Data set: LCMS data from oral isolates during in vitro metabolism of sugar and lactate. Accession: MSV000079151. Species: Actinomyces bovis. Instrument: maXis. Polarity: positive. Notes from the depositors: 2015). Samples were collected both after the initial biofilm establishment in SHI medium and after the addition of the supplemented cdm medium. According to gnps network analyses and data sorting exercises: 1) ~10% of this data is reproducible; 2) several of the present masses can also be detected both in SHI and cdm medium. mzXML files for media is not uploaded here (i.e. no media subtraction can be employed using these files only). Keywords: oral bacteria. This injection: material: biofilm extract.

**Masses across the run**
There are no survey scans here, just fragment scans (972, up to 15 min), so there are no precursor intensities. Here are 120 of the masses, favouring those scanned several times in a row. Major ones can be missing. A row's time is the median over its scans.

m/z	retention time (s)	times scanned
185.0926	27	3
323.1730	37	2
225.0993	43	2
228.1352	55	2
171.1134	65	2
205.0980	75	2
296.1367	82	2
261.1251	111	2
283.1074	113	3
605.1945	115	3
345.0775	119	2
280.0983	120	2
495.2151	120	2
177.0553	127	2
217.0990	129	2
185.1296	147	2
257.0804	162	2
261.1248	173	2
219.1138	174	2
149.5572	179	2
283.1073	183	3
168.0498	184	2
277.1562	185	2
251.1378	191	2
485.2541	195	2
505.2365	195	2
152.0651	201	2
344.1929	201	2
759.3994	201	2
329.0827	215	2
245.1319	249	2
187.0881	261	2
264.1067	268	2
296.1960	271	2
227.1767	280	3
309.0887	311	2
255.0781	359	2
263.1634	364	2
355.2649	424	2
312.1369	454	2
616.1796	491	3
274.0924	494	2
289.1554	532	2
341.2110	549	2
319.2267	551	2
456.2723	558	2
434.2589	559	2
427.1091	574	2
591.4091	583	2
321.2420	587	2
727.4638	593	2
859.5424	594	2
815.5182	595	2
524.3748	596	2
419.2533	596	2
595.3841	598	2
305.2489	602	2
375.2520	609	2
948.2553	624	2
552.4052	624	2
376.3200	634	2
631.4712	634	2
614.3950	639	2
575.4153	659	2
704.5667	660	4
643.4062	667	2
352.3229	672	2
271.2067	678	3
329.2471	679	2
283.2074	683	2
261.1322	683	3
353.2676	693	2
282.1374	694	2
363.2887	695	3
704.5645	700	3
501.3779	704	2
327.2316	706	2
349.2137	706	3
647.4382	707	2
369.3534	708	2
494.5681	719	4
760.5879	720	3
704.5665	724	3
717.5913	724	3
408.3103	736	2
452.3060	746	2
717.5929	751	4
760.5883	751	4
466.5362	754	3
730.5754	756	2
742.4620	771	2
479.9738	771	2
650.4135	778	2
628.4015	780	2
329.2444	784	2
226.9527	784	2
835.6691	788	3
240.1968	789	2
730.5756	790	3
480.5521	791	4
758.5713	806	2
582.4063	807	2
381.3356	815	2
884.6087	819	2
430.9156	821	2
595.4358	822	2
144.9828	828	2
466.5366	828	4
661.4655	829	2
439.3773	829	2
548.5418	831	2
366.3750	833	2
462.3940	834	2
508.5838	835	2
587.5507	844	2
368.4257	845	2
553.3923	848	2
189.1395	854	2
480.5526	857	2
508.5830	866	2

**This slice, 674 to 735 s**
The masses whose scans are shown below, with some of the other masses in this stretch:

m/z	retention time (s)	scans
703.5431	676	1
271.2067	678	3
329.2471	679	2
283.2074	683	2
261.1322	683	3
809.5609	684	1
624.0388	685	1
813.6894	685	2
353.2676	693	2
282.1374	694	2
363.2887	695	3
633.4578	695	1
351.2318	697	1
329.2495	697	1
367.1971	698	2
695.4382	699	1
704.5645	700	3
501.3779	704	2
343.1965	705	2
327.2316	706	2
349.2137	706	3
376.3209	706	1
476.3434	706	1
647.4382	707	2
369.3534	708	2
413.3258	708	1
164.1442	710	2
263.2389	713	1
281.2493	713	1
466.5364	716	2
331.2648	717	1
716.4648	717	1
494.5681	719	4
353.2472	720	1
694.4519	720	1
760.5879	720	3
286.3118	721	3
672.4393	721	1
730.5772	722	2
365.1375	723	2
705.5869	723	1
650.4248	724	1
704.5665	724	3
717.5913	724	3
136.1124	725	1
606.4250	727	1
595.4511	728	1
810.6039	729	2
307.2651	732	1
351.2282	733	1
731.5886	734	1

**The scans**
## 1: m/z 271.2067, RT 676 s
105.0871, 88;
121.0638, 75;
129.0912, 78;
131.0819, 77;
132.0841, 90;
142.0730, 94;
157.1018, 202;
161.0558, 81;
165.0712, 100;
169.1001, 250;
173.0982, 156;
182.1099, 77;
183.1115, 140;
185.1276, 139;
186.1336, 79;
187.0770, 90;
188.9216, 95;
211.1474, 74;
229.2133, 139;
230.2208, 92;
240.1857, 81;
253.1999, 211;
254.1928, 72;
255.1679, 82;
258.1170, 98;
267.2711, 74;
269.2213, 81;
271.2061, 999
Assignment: Ion formula probably C19H27O+.

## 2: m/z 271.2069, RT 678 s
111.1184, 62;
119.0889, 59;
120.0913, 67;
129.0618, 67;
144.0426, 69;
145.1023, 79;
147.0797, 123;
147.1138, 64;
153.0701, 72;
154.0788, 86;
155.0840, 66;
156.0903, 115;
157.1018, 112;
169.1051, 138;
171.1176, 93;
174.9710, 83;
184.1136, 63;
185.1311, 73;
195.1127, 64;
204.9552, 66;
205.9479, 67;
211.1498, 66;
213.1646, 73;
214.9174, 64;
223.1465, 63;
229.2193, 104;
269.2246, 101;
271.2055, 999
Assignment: The ion is C19H27O+. This scan alone may not settle the call.

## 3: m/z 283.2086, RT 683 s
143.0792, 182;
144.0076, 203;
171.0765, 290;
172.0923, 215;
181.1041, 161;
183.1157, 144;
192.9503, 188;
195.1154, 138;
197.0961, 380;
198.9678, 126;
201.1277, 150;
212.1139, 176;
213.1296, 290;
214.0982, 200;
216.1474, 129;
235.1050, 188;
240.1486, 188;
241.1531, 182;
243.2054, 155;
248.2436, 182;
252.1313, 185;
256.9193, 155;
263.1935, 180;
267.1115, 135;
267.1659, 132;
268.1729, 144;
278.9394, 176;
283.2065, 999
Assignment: Ion formula probably C20H27O+. This scan alone may not settle the call. Much of the strong signal is not assigned to this ion.

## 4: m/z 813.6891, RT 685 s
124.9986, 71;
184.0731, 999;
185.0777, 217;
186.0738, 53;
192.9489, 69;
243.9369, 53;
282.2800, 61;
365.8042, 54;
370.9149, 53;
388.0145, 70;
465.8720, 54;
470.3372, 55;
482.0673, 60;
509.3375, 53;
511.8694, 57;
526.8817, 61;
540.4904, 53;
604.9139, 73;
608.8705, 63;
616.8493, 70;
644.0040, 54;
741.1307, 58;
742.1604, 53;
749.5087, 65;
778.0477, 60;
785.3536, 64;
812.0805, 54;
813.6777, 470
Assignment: [M+H]+ of SM 42:2;O2, C47H93N2O6P (rule-based lipid annotation). Sum composition; the individual chains are not resolved.
Peaks: 813.6777 C47H94N2O6P+ (precursor) | 470.3372 C26H49NO4P+ | 282.2800 C18H36NO+

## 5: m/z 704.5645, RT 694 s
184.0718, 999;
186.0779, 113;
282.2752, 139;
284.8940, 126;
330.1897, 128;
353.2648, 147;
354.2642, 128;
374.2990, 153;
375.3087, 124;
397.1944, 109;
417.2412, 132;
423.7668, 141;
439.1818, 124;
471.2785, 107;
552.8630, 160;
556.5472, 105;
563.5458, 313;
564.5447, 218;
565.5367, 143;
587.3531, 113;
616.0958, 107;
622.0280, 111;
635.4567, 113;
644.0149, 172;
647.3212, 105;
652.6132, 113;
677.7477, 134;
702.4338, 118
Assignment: Ion formula probably C39H79NO7P+. This scan alone may not settle the call.

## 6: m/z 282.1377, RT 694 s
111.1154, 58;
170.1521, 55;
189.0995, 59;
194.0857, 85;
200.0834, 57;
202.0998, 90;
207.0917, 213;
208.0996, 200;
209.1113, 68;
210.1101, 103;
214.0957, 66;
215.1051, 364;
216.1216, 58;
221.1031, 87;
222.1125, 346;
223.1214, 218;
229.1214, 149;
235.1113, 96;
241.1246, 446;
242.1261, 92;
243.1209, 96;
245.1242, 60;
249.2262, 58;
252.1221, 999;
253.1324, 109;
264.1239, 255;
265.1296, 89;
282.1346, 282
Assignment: Neutral losses: H2O to 264.1239. By mass alone: 111.1154 C8H15+.

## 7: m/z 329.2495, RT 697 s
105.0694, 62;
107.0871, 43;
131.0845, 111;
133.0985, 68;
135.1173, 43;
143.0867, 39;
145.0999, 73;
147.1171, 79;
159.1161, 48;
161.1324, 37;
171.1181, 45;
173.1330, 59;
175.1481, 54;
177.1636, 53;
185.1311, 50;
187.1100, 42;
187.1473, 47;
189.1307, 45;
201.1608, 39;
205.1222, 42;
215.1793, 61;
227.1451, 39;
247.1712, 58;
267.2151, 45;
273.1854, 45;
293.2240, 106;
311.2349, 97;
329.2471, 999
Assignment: The ion is C22H33O2+. Estimated probability 1.00.
Peaks: 329.2471 C22H33O2+ (precursor) | 311.2349 C22H31O+ | 293.2240 C22H29+ | 273.1854 C18H25O2+ | 247.1712 C16H23O2+ | 227.1451 C16H19O+ | 215.1793 C16H23+ | 205.1222 C13H17O2+ | 187.1473 C14H19+ | 187.1100 C13H15O+ | 185.1311 C14H17+ | 177.1636 C13H21+ | 175.1481 C13H19+ | 173.1330 C13H17+ | 171.1181 C13H15+ | 161.1324 C12H17+ | 159.1161 C12H15+ | 147.1171 C11H15+ | 145.0999 C11H13+ | 143.0867 C11H11+ | 135.1173 C10H15+ | 131.0845 C10H11+ | 107.0871 C8H11+ | 105.0694 C8H9+

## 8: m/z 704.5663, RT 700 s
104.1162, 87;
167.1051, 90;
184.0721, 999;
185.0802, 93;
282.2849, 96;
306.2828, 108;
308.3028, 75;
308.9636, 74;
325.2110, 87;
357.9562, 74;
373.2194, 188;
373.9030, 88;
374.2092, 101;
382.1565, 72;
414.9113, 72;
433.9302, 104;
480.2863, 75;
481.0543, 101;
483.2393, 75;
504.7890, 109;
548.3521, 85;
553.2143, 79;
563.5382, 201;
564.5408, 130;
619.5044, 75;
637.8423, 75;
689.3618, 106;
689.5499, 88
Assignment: A weak lead: PC O-31:1, C39H78NO7P, [M+H]+. This scan alone may not settle the call. Estimated probability 0.69.
Peaks: 619.5044 C35H72O6P+ | 563.5382 C37H71O3+ | 185.0802 C9H13O4+ | 184.0721 C5H15NO4P+ | 167.1051 C10H15O2+

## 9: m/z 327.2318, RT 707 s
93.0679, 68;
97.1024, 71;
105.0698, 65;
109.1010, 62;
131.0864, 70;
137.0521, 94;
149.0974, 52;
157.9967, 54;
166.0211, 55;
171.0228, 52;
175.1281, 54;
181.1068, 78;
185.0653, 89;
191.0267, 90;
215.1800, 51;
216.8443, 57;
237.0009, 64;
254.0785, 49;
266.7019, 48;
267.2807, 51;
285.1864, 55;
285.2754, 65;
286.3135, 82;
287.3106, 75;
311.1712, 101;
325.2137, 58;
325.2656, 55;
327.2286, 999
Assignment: The ion is C20H32NaO2+. Another ion of the same compound would help confirm this.

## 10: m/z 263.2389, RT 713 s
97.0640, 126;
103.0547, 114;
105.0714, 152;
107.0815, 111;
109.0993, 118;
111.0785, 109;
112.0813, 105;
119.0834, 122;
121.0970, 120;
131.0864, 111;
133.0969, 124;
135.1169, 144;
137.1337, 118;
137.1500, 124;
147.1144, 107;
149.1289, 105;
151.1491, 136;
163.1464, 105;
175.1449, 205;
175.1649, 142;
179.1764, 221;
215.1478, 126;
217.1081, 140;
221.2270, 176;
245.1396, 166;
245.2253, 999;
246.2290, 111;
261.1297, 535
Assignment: The ion is C18H31O+. Estimated probability 0.92.
Peaks: 245.2253 C18H29+ | 221.2270 C16H29+ | 163.1464 C12H19+ | 151.1491 C11H19+ | 137.1337 C10H17+ | 135.1169 C10H15+ | 131.0864 C10H11+ | 119.0834 C9H11+ | 111.0785 C7H11O+ | 109.0993 C8H13+ | 105.0714 C8H9+ | 103.0547 C8H7+ | 97.0640 C6H9O+

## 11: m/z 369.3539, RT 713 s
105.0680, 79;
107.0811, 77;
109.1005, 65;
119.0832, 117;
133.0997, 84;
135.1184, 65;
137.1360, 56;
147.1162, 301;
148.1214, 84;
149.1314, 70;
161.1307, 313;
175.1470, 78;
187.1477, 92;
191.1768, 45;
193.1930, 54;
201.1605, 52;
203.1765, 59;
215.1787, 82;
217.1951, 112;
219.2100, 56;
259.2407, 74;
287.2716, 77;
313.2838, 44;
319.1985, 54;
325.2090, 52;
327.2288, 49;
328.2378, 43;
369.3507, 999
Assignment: Ion formula probably C27H45+. Estimated probability 0.88. Likely class: Steroids and steroid derivatives.
Peaks: 369.3507 C27H45+ (precursor) | 287.2716 C21H35+ | 259.2407 C19H31+ | 219.2100 C16H27+ | 217.1951 C16H25+ | 215.1787 C16H23+ | 203.1765 C15H23+ | 193.1930 C14H25+ | 191.1768 C14H23+ | 187.1477 C14H19+ | 175.1470 C13H19+ | 161.1307 C12H17+ | 149.1314 C11H17+ | 147.1162 C11H15+ | 135.1184 C10H15+ | 133.0997 C10H13+ | 109.1005 C8H13+ | 105.0680 C8H9+

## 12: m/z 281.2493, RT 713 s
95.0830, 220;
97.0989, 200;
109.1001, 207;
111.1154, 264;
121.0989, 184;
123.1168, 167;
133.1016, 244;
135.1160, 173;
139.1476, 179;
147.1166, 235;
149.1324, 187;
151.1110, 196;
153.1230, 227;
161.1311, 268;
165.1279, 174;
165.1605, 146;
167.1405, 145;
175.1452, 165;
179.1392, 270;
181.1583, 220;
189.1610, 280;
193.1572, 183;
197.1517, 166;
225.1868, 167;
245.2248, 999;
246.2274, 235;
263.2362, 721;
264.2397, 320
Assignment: The ion is C18H33O2+. Estimated probability 1.00.
Peaks: 263.2362 C18H31O+ | 245.2248 C18H29+ | 225.1868 C14H25O2+ | 197.1517 C12H21O2+ | 193.1572 C13H21O+ | 181.1583 C12H21O+ | 165.1279 C11H17O+ | 151.1110 C10H15O+ | 149.1324 C11H17+ | 147.1166 C11H15+ | 139.1476 C10H19+ | 135.1160 C10H15+ | 133.1016 C10H13+ | 123.1168 C9H15+ | 111.1154 C8H15+ | 109.1001 C8H13+

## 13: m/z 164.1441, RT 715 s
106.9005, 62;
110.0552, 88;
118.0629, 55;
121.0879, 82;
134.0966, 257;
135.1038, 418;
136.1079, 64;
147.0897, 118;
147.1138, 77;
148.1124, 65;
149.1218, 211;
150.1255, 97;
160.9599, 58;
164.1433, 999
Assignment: Ion C11H18N+, likely [M+H]+ of C11H17N; structure open. This scan alone may not settle the call. Estimated probability 0.91.
Peaks: 164.1433 C11H18N+ (precursor) | 148.1124 C10H14N+ | 134.0966 C9H12N+

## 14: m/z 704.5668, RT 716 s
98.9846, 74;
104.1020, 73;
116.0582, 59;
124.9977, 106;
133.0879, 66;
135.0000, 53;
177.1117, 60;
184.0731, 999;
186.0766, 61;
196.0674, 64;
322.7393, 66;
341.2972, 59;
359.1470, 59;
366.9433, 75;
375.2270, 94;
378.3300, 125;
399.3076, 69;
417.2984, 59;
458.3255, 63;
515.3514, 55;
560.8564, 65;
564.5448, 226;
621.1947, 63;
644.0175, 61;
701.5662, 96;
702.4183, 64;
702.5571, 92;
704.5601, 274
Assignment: A weak lead: PC O-31:1, C39H78NO7P, [M+H]+. This scan alone may not settle the call. Estimated probability 0.67.
Peaks: 458.3255 C21H49NO7P+ | 124.9977 C2H6O4P+ | 98.9846 H4O4P+

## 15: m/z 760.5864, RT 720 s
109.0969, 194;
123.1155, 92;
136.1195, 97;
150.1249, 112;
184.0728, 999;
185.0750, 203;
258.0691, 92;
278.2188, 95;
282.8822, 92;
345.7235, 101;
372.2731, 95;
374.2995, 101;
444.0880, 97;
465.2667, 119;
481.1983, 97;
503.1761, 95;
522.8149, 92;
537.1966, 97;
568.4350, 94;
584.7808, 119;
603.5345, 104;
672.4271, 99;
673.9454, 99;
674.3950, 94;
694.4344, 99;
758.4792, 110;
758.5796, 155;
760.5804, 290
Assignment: phosphatidylcholine; PC 34:1; C42H82NO8P; [M+H]+.
Peaks: 760.5804 C42H83NO8P+ (precursor) | 603.5345 C39H71O4+ | 568.4350 C29H63NO7P+ | 372.2731 C20H38NO5+ | 184.0728 C5H15NO4P+ | 123.1155 C9H15+

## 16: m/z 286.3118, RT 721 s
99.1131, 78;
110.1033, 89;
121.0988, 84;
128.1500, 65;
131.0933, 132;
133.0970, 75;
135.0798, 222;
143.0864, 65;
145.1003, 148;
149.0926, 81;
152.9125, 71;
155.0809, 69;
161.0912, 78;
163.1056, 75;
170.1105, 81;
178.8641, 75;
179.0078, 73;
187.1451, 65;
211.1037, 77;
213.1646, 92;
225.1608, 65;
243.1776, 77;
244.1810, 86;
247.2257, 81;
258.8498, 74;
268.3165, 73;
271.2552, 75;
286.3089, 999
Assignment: Ion formula probably C18H40NO+. This scan alone may not settle the call.

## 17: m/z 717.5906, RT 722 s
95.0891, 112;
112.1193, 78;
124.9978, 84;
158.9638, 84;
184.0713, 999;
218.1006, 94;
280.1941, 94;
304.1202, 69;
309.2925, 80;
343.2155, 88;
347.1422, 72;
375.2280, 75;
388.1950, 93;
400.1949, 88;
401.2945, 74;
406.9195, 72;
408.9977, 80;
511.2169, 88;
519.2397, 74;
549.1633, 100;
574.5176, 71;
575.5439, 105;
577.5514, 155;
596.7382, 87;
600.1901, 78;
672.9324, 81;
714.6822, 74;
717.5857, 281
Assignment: Fragments are those of a sphingomyelin. Mass fits SM 35:1;O2, C40H81N2O6P, as [M+H]+.
Peaks: 717.5857 C40H82N2O6P+ (precursor) | 574.5176 C37H68NO3+ | 401.2945 C21H42N2O3P+ | 309.2925 C19H37N2O+ | 184.0713 C5H15NO4P+

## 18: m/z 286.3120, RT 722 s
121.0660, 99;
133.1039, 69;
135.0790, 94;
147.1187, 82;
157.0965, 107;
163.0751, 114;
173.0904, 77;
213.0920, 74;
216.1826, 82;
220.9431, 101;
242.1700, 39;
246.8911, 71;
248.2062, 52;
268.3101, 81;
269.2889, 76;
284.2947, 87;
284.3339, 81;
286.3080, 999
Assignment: Ion formula probably C18H40NO+. This scan alone may not settle the call.

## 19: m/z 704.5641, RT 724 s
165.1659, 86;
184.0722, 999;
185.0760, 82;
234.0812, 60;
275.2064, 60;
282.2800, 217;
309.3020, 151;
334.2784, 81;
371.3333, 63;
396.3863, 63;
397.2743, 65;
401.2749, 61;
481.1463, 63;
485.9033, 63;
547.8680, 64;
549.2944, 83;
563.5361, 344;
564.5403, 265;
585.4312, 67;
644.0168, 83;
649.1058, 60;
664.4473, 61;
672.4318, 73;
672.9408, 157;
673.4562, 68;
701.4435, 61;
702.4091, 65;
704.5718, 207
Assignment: Lipid: PC O-31:1 (C39H78NO7P, [M+H]+).
Peaks: 563.5361 C37H71O3+ | 397.2743 C19H42O6P+ | 371.3333 C26H43O+ | 282.2800 C18H36NO+ | 184.0722 C5H15NO4P+

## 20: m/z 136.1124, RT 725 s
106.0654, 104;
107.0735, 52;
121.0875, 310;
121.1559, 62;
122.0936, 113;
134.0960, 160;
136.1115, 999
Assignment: The ion is C9H14N+. Estimated probability 1.00.
Peaks: 136.1115 C9H14N+ (precursor) | 106.0654 C7H8N+

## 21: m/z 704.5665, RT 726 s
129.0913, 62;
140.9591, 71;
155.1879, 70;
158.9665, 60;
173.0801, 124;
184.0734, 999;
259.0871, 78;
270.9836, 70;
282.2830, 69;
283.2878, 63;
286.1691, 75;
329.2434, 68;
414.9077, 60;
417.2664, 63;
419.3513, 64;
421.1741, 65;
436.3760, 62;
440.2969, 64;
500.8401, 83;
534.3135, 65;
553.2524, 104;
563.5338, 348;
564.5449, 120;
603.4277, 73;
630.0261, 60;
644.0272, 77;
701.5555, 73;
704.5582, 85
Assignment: Ion C39H79NO7P+, likely [M+H]+ of C39H78NO7P; structure open. Estimated probability 0.88. Likely class: Glycerophospholipids. This scan alone may not settle the call.
Peaks: 436.3760 C27H50NO3+ | 329.2434 C22H33O2+ | 173.0801 C8H13O4+ | 140.9591 CH2O6P+ | 129.0913 C7H13O2+

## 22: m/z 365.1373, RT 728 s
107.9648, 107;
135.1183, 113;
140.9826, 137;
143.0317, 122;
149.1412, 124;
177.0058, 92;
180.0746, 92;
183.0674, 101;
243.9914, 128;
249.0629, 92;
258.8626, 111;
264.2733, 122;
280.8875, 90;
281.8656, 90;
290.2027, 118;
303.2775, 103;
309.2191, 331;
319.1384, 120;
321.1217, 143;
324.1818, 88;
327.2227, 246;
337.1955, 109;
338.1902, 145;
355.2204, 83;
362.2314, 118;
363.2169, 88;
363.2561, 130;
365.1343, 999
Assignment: By mass alone: 149.1412 C5H17N4O+, 135.1183 C10H15+.

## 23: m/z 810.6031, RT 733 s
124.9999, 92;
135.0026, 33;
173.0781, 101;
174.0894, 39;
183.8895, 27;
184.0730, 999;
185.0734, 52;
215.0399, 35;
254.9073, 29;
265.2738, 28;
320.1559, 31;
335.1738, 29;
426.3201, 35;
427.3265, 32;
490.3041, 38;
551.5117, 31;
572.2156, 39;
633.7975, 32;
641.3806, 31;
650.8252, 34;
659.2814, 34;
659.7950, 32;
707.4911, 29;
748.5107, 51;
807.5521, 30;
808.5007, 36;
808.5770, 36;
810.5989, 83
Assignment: PC 38:4, C46H84NO8P, [M+H]+; phosphatidylcholine by its class-specific fragments.
Peaks: 810.5989 C46H85NO8P+ (precursor) | 184.0730 C5H15NO4P+ | 124.9999 C2H6O4P+

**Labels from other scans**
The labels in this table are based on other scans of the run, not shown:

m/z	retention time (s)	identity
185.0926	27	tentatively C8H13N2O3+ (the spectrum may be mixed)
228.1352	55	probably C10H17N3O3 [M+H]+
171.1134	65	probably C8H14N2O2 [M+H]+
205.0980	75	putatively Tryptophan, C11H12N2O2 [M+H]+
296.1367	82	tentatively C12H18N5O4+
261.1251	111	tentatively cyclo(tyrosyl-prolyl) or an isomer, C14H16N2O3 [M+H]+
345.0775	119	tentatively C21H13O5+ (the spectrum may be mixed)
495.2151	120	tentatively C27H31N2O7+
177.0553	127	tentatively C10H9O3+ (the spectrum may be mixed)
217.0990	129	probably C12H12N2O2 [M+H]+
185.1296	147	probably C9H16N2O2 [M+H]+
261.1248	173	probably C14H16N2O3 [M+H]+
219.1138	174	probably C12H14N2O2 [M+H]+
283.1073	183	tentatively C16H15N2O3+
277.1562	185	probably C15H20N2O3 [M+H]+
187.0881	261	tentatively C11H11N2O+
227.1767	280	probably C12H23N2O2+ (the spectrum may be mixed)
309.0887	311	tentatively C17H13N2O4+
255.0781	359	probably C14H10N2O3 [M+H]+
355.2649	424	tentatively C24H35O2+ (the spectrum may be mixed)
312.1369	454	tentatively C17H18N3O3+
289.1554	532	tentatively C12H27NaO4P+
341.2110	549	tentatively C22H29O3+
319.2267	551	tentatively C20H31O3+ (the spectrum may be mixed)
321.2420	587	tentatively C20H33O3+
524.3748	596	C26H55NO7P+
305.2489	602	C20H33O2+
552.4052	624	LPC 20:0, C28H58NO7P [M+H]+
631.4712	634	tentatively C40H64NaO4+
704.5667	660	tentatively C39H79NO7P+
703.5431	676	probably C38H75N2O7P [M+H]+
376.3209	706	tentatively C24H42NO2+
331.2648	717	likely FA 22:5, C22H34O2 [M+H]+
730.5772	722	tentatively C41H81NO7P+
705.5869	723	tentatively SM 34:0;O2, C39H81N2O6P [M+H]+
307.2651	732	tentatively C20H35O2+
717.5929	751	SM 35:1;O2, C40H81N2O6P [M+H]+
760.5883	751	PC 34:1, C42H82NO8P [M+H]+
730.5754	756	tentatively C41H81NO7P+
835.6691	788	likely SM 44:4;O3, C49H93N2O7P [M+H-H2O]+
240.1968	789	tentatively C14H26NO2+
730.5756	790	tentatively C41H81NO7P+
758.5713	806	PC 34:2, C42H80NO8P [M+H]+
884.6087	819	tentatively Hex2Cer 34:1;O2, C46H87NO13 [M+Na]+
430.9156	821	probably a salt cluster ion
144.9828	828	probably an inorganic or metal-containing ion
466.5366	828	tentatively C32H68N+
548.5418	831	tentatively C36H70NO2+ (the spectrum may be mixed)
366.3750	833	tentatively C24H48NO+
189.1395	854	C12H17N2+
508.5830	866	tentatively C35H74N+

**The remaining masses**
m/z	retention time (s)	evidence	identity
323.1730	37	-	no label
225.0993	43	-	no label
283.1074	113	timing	probably [M+Na]+ of the molecule that gives 261.1251 (tentatively cyclo(tyrosyl-prolyl) or an isomer)
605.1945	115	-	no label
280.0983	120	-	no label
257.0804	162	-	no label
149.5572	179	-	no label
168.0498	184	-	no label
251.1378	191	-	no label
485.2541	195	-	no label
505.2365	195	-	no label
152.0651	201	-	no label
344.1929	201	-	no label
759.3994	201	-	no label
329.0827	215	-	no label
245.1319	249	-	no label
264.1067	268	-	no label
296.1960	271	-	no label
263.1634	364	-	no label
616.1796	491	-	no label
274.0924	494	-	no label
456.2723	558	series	probably an ethoxylated polymer, in a series with steps of C2H4O
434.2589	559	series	probably an ethoxylated polymer, in a series with steps of C2H4O
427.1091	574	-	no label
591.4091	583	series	probably an ethoxylated polymer, in a series with steps of C2H4O
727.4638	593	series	probably an ethoxylated polymer, in a series with steps of C2H4O
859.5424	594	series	probably an ethoxylated polymer, in a series with steps of C2H4O
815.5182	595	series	probably an ethoxylated polymer, in a series with steps of C2H4O
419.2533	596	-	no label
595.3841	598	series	probably an ethoxylated polymer, in a series with steps of C2H4O
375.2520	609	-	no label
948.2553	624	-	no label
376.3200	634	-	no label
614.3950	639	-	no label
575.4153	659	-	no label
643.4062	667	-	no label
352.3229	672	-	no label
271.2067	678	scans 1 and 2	tentatively C19H27O+
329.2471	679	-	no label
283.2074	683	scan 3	tentatively C20H27O+ (the spectrum may be mixed)
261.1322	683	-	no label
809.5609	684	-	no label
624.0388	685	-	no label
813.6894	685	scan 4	SM 42:2;O2, C47H93N2O6P [M+H]+
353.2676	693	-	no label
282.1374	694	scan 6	no label
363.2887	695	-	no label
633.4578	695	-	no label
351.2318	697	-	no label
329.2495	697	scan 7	C22H33O2+
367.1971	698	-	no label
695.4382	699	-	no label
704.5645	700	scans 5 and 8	tentatively PC O-31:1, C39H78NO7P [M+H]+
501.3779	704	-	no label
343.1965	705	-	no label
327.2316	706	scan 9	probably C20H32NaO2+
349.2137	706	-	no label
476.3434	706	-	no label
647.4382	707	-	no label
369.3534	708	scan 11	tentatively C27H45+
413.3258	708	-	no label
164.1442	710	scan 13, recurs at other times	probably C11H17N [M+H]+ (perhaps background, or a peak's tail)
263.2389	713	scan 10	C18H31O+
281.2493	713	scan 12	C18H33O2+
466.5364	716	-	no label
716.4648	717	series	probably an ethoxylated polymer, in a series with steps of C2H4O
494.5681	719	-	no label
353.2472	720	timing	probably [M+Na]+ of the molecule that gives 331.2648 (likely FA 22:5)
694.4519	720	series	probably an ethoxylated polymer, in a series with steps of C2H4O
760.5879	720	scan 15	PC 34:1, C42H82NO8P [M+H]+
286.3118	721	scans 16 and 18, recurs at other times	tentatively C18H40NO+ (perhaps background, or a peak's tail)
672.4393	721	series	probably an ethoxylated polymer, in a series with steps of C2H4O
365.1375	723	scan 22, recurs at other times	no label (perhaps background, or a peak's tail)
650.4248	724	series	probably an ethoxylated polymer, in a series with steps of C2H4O
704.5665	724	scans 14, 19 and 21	PC O-31:1, C39H78NO7P [M+H]+
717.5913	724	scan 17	SM 35:1;O2, C40H81N2O6P [M+H]+
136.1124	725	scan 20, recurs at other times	C9H14N+ (perhaps background, or a peak's tail)
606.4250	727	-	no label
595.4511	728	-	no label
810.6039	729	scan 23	PC 38:4, C46H84NO8P [M+H]+
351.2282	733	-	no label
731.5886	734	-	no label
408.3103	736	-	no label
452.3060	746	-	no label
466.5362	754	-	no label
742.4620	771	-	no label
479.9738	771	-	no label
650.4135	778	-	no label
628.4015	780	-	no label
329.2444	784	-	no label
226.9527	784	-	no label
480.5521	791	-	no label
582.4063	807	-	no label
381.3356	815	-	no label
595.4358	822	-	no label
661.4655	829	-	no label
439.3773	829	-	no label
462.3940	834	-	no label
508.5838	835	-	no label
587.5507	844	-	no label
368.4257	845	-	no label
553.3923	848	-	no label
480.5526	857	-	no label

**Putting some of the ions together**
- At 111 s, 2 masses probably come from one molecule, tentatively cyclo(tyrosyl-prolyl) or an isomer (C14H16N2O3): 261.1251 [M+H]+ and 283.1074 [M+Na]+.
- At 717 s, 2 masses probably come from one molecule, likely FA 22:5 (C22H34O2): 331.2648 [M+H]+ and 353.2472 [M+Na]+.